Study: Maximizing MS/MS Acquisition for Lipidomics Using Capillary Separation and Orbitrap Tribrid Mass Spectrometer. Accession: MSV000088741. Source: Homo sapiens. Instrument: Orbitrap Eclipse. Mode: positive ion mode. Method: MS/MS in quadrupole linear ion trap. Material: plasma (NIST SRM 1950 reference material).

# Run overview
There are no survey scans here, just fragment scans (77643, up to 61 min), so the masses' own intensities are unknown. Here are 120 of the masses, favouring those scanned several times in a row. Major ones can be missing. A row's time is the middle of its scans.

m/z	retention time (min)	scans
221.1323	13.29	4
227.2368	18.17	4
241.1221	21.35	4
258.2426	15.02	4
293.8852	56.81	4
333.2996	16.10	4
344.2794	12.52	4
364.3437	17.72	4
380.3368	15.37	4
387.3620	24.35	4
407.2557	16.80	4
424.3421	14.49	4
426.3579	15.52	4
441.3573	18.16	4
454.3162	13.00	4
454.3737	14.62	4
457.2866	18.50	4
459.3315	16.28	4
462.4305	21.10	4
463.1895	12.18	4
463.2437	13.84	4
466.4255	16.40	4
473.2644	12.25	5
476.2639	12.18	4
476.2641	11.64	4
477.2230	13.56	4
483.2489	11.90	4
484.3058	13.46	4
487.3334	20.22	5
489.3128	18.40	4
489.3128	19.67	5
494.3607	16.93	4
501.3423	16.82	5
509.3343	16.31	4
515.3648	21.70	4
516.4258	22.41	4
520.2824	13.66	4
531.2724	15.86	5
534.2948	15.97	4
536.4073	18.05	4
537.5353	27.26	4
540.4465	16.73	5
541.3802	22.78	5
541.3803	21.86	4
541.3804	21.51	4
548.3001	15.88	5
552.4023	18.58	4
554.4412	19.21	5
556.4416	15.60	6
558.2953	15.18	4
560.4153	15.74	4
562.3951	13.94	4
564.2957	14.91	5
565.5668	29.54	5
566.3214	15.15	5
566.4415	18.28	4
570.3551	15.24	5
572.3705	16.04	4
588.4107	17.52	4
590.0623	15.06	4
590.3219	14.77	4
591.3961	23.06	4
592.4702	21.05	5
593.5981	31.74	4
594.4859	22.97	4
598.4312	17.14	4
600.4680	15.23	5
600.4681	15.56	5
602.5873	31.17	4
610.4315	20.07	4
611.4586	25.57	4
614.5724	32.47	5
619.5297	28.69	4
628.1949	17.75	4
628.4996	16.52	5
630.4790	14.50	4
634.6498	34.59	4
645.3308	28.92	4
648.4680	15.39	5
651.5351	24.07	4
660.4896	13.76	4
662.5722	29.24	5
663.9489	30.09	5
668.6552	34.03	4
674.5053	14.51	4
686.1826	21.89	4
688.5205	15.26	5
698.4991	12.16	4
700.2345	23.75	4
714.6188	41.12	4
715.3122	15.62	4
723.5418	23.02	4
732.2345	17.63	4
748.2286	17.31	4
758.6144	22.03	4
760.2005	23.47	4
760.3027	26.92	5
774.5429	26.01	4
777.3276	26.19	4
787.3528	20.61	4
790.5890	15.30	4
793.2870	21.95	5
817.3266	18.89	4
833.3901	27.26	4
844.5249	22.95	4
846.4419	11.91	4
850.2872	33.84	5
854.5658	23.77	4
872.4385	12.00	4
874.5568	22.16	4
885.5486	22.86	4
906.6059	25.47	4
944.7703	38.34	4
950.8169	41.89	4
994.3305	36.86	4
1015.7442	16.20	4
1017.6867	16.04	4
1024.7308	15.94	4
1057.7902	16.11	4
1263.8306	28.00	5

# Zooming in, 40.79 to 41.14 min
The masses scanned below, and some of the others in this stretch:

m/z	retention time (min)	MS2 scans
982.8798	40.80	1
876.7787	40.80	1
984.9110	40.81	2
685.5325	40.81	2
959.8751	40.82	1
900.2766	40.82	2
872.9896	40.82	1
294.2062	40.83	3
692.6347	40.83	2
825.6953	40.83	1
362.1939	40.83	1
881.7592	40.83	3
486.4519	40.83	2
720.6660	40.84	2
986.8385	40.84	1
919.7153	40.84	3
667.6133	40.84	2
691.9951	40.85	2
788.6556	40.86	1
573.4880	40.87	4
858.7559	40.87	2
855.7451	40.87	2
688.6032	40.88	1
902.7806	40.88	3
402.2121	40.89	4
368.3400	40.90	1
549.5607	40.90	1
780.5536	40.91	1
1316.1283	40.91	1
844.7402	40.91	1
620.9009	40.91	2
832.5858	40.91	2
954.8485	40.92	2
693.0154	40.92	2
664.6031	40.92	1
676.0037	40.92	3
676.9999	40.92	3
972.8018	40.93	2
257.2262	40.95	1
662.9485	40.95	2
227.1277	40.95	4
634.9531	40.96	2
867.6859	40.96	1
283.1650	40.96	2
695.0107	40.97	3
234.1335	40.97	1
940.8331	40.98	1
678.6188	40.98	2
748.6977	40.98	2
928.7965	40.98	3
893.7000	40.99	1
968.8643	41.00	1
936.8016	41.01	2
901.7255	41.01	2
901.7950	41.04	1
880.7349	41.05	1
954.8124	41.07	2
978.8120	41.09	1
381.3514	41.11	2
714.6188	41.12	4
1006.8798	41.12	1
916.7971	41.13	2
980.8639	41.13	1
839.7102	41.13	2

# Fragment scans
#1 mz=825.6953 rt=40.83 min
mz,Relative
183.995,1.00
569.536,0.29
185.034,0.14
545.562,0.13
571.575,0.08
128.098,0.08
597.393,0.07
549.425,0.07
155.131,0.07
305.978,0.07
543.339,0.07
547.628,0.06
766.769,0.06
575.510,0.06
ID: Best ion formula, uncertain: C51H94NaO6+. This ion alone may not settle the call.

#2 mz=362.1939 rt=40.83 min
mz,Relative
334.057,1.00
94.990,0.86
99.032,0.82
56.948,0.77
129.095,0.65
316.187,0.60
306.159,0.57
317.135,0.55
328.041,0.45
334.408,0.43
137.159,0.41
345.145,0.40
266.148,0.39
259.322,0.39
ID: Precursor loses C2H7N to 317.135, CH2O2 to 316.187.

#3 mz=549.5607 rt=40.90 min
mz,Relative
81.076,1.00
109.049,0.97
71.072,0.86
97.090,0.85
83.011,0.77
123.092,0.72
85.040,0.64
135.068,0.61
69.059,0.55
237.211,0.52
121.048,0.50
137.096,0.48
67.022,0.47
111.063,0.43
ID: Unassigned.

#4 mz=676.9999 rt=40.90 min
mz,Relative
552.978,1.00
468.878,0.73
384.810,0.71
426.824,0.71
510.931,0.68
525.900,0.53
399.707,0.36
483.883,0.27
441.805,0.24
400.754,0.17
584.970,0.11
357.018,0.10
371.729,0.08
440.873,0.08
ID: Likely inorganic or metal-containing ion. Confidence 0.65.

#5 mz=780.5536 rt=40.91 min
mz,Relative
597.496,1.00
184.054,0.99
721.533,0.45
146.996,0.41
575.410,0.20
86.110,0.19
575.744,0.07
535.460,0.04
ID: Best ion formula, uncertain: C44H79NO8P+. Much of the strong signal is not assigned to this ion.

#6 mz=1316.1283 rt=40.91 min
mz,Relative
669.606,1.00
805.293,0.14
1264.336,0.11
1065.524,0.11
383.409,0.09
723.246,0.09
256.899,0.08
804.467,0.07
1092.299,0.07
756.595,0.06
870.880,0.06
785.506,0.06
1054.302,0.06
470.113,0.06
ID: Best ion formula, uncertain: C90H148NaO4+. This ion alone may not settle the call. Much of the strong signal is not assigned to this ion.

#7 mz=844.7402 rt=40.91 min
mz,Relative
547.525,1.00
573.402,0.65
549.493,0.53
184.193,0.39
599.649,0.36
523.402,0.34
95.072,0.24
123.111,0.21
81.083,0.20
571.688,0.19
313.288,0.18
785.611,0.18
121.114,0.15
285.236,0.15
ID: Best ion formula, uncertain: C53H98NO6+.

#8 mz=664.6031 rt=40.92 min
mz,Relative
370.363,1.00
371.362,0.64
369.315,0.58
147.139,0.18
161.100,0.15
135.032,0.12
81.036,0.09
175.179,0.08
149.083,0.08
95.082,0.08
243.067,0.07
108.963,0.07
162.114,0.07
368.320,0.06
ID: Best ion formula, uncertain: C45H78NO2+. A better scan would help confirm this.

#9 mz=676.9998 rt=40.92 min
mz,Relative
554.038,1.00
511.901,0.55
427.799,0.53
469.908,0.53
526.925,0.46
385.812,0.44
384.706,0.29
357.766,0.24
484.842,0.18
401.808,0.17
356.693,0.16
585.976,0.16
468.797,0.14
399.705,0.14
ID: Likely inorganic or metal-containing ion. Confidence 0.65.

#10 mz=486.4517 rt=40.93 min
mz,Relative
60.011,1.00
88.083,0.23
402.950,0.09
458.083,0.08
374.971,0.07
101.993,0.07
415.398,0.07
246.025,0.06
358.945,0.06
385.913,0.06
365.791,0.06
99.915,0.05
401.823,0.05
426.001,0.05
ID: Best ion formula, uncertain: C29H60NO4+. Much of the strong signal is not assigned to this ion.

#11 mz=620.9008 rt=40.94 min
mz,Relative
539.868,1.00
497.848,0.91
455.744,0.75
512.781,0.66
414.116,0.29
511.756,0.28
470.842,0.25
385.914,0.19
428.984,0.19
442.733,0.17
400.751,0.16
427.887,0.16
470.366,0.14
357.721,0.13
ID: Likely inorganic or metal-containing ion. Confidence 0.65.

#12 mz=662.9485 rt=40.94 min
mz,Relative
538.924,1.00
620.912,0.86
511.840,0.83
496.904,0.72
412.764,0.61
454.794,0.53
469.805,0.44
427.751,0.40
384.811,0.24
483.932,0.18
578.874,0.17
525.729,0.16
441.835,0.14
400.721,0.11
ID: Likely inorganic or metal-containing ion. Confidence 0.65.

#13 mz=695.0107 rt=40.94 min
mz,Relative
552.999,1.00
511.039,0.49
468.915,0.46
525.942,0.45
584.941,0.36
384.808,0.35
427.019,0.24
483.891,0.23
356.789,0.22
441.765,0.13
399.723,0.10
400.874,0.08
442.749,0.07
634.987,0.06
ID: Likely inorganic or metal-containing ion. Confidence 0.65.

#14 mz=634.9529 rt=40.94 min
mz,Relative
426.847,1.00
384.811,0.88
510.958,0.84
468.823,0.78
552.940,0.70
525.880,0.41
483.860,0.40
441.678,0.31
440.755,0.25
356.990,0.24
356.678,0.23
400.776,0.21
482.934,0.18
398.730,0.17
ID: Likely inorganic or metal-containing ion. Confidence 0.65.

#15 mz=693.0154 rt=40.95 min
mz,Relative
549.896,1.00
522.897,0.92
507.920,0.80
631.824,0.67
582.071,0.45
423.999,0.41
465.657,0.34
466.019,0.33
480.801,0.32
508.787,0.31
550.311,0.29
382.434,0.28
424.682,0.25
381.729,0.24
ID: Likely inorganic or metal-containing ion. Confidence 0.65.

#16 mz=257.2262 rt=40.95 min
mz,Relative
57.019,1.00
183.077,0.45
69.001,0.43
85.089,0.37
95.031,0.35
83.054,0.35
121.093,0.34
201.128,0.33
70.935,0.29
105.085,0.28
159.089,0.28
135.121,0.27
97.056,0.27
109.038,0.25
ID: No annotation.

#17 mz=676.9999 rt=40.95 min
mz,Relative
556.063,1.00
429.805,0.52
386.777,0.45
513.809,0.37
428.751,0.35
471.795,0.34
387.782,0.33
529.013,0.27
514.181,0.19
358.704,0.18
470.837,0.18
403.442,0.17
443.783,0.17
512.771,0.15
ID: Likely inorganic or metal-containing ion. Confidence 0.65.

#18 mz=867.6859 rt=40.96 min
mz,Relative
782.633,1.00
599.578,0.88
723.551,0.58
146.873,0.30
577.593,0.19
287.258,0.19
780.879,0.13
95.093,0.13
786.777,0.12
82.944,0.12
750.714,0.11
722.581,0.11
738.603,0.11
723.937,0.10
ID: Best ion formula, uncertain: C53H96KO6+. This ion alone may not settle the call.

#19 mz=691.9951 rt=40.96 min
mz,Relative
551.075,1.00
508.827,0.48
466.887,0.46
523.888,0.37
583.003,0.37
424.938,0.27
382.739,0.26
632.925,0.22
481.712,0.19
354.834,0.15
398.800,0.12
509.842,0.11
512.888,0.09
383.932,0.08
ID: Likely inorganic or metal-containing ion. Confidence 0.65.

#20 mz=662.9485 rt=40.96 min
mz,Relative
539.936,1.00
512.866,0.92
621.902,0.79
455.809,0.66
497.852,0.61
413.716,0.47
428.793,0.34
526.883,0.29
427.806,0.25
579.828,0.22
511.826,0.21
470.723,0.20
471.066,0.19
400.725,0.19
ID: Likely inorganic or metal-containing ion. Confidence 0.65.

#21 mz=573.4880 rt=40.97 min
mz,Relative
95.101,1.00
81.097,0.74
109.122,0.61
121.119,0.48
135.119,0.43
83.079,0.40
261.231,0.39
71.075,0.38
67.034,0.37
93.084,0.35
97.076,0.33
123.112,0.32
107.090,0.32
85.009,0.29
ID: Best ion formula, uncertain: C37H65O4+.

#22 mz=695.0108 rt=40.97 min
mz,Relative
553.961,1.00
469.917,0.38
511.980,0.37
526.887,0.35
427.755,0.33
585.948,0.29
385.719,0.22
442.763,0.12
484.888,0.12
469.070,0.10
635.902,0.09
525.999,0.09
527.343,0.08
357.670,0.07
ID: Likely inorganic or metal-containing ion. Confidence 0.65.

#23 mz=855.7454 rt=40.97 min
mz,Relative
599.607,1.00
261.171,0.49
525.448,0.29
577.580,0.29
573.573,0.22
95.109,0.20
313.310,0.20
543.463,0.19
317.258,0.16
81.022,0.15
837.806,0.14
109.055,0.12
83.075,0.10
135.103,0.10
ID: Best ion formula, uncertain: C55H99O6+. A better scan would help confirm this.

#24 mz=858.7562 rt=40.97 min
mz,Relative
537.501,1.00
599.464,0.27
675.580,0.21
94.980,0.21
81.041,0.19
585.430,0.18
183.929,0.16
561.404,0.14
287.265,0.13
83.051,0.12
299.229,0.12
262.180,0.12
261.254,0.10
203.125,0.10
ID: Best ion formula, uncertain: C54H100NO6+.

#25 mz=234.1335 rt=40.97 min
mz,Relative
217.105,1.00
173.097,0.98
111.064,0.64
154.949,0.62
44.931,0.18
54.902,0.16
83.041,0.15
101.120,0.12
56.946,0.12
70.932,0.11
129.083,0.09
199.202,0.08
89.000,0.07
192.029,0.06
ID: Best ion formula, uncertain: C10H20NO5+.

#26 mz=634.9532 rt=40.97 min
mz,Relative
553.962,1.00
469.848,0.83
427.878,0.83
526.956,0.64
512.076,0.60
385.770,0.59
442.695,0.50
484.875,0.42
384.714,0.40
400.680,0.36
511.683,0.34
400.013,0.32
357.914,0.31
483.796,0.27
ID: Likely inorganic or metal-containing ion. Confidence 0.65.

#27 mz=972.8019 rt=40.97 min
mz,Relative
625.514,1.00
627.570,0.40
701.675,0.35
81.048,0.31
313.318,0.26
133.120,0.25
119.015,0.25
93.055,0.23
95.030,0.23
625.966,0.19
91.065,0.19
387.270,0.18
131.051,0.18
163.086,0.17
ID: The ion is C63H106NO6+. Much of the strong signal is not assigned to this ion.

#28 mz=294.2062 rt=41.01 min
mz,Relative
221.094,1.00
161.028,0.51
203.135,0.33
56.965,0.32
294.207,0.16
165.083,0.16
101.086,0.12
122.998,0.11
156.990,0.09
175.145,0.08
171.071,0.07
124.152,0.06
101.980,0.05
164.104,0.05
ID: Best ion formula, uncertain: C17H28NO3+. Much of the strong signal is not assigned to this ion.

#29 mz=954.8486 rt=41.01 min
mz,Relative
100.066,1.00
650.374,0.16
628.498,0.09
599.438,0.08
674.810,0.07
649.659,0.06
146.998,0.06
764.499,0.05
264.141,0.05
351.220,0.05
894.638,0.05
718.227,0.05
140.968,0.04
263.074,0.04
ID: Best ion formula, uncertain: C61H112NO6+. Much of the strong signal is not assigned to this ion.

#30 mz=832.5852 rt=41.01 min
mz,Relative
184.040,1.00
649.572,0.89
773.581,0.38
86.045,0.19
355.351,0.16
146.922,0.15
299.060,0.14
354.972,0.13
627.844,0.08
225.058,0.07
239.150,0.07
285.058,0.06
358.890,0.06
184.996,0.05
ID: Best ion formula, uncertain: C48H83NO8P+.

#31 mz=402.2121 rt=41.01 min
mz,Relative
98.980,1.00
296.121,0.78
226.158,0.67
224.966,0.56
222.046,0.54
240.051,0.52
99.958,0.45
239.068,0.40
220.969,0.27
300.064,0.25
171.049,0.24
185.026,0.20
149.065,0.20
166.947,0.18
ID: Likely siloxane background ion. A better scan would help confirm this. Confidence 0.93.

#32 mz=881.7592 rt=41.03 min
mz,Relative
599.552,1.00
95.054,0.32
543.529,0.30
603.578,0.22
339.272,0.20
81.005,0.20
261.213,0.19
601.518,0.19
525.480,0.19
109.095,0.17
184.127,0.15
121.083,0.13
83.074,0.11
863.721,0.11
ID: Best ion formula, uncertain: C57H101O6+. Much of the strong signal is not assigned to this ion.

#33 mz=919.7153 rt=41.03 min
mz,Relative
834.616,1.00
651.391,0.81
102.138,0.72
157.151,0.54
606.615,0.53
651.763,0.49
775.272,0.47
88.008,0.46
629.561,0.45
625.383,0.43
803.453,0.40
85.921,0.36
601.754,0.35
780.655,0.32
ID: Best ion formula, uncertain: C57H100KO6+. This ion alone may not settle the call.

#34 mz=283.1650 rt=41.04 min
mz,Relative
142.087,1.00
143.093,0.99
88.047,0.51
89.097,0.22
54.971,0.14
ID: Best ion formula, uncertain: C14H23N2O4+. A better scan would help confirm this.

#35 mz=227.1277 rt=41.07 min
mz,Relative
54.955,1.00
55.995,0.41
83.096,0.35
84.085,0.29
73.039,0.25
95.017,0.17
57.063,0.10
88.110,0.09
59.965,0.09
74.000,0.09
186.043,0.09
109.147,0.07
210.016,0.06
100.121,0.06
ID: The ion is C12H19O4+. A better scan would help confirm this. Much of the strong signal is not assigned to this ion.

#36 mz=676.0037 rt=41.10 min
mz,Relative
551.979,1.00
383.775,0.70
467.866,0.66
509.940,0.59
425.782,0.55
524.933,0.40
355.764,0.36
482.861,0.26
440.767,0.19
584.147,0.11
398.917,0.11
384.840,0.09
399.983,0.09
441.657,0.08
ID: Likely inorganic or metal-containing ion. Confidence 0.65.

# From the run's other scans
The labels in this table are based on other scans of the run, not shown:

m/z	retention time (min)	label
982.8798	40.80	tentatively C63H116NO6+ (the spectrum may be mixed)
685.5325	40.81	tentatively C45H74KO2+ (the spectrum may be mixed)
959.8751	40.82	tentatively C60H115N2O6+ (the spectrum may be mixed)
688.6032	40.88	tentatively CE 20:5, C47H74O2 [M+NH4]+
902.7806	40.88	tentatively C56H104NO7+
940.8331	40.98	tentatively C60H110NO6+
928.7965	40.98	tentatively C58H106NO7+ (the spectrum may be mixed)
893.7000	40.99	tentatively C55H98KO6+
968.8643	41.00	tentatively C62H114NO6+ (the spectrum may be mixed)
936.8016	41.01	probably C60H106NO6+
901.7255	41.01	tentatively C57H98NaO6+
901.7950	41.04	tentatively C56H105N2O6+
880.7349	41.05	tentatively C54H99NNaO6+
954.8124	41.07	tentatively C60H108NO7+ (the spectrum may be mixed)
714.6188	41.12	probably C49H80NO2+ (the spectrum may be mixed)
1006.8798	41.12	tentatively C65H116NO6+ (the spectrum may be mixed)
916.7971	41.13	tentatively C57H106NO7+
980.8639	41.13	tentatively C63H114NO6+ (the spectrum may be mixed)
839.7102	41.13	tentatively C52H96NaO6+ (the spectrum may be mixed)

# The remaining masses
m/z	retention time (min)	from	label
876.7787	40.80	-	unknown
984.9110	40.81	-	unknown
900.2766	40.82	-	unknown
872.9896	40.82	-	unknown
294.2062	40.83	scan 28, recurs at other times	tentatively C17H28NO3+ (the spectrum may be mixed) (perhaps background, or a peak's tail)
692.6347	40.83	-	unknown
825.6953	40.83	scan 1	tentatively C51H94NaO6+
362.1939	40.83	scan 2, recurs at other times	unknown (perhaps background, or a peak's tail)
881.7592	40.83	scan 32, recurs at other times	tentatively C57H101O6+ (the spectrum may be mixed) (perhaps background, or a peak's tail)
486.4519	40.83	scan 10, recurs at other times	tentatively C29H60NO4+ (the spectrum may be mixed) (perhaps background, or a peak's tail)
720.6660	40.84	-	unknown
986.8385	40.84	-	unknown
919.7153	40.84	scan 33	tentatively C57H100KO6+
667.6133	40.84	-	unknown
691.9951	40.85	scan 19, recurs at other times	probably an inorganic or metal-containing ion (perhaps background, or a peak's tail)
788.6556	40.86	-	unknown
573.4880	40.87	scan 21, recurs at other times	tentatively C37H65O4+ (perhaps background, or a peak's tail)
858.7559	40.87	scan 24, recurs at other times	tentatively C54H100NO6+ (perhaps background, or a peak's tail)
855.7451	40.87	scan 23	tentatively C55H99O6+
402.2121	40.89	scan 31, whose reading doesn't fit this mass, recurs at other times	unknown (perhaps background, or a peak's tail)
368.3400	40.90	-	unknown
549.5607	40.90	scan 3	unknown
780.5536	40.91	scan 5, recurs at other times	tentatively C44H79NO8P+ (the spectrum may be mixed) (perhaps background, or a peak's tail)
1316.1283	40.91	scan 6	tentatively C90H148NaO4+ (the spectrum may be mixed)
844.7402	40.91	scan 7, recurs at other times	tentatively C53H98NO6+ (perhaps background, or a peak's tail)
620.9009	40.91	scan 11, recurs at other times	probably an inorganic or metal-containing ion (perhaps background, or a peak's tail)
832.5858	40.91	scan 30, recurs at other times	tentatively C48H83NO8P+ (perhaps background, or a peak's tail)
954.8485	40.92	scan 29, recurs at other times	tentatively C61H112NO6+ (the spectrum may be mixed) (perhaps background, or a peak's tail)
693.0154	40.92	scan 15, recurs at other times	probably an inorganic or metal-containing ion (perhaps background, or a peak's tail)
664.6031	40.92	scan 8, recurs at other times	tentatively C45H78NO2+ (perhaps background, or a peak's tail)
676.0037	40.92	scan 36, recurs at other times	probably an inorganic or metal-containing ion (perhaps background, or a peak's tail)
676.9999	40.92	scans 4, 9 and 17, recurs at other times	probably an inorganic or metal-containing ion (perhaps background, or a peak's tail)
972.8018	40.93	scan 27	probably C63H106NO6+ (the spectrum may be mixed)
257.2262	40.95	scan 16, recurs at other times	unknown (perhaps background, or a peak's tail)
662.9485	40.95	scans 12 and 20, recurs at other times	probably an inorganic or metal-containing ion (perhaps background, or a peak's tail)
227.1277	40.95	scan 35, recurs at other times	probably C12H19O4+ (the spectrum may be mixed) (perhaps background, or a peak's tail)
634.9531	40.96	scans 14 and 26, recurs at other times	probably an inorganic or metal-containing ion (perhaps background, or a peak's tail)
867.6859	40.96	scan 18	tentatively C53H96KO6+
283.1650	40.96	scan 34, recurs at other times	tentatively C14H23N2O4+ (perhaps background, or a peak's tail)
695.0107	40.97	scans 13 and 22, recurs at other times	probably an inorganic or metal-containing ion (perhaps background, or a peak's tail)
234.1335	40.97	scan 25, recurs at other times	tentatively C10H20NO5+ (perhaps background, or a peak's tail)
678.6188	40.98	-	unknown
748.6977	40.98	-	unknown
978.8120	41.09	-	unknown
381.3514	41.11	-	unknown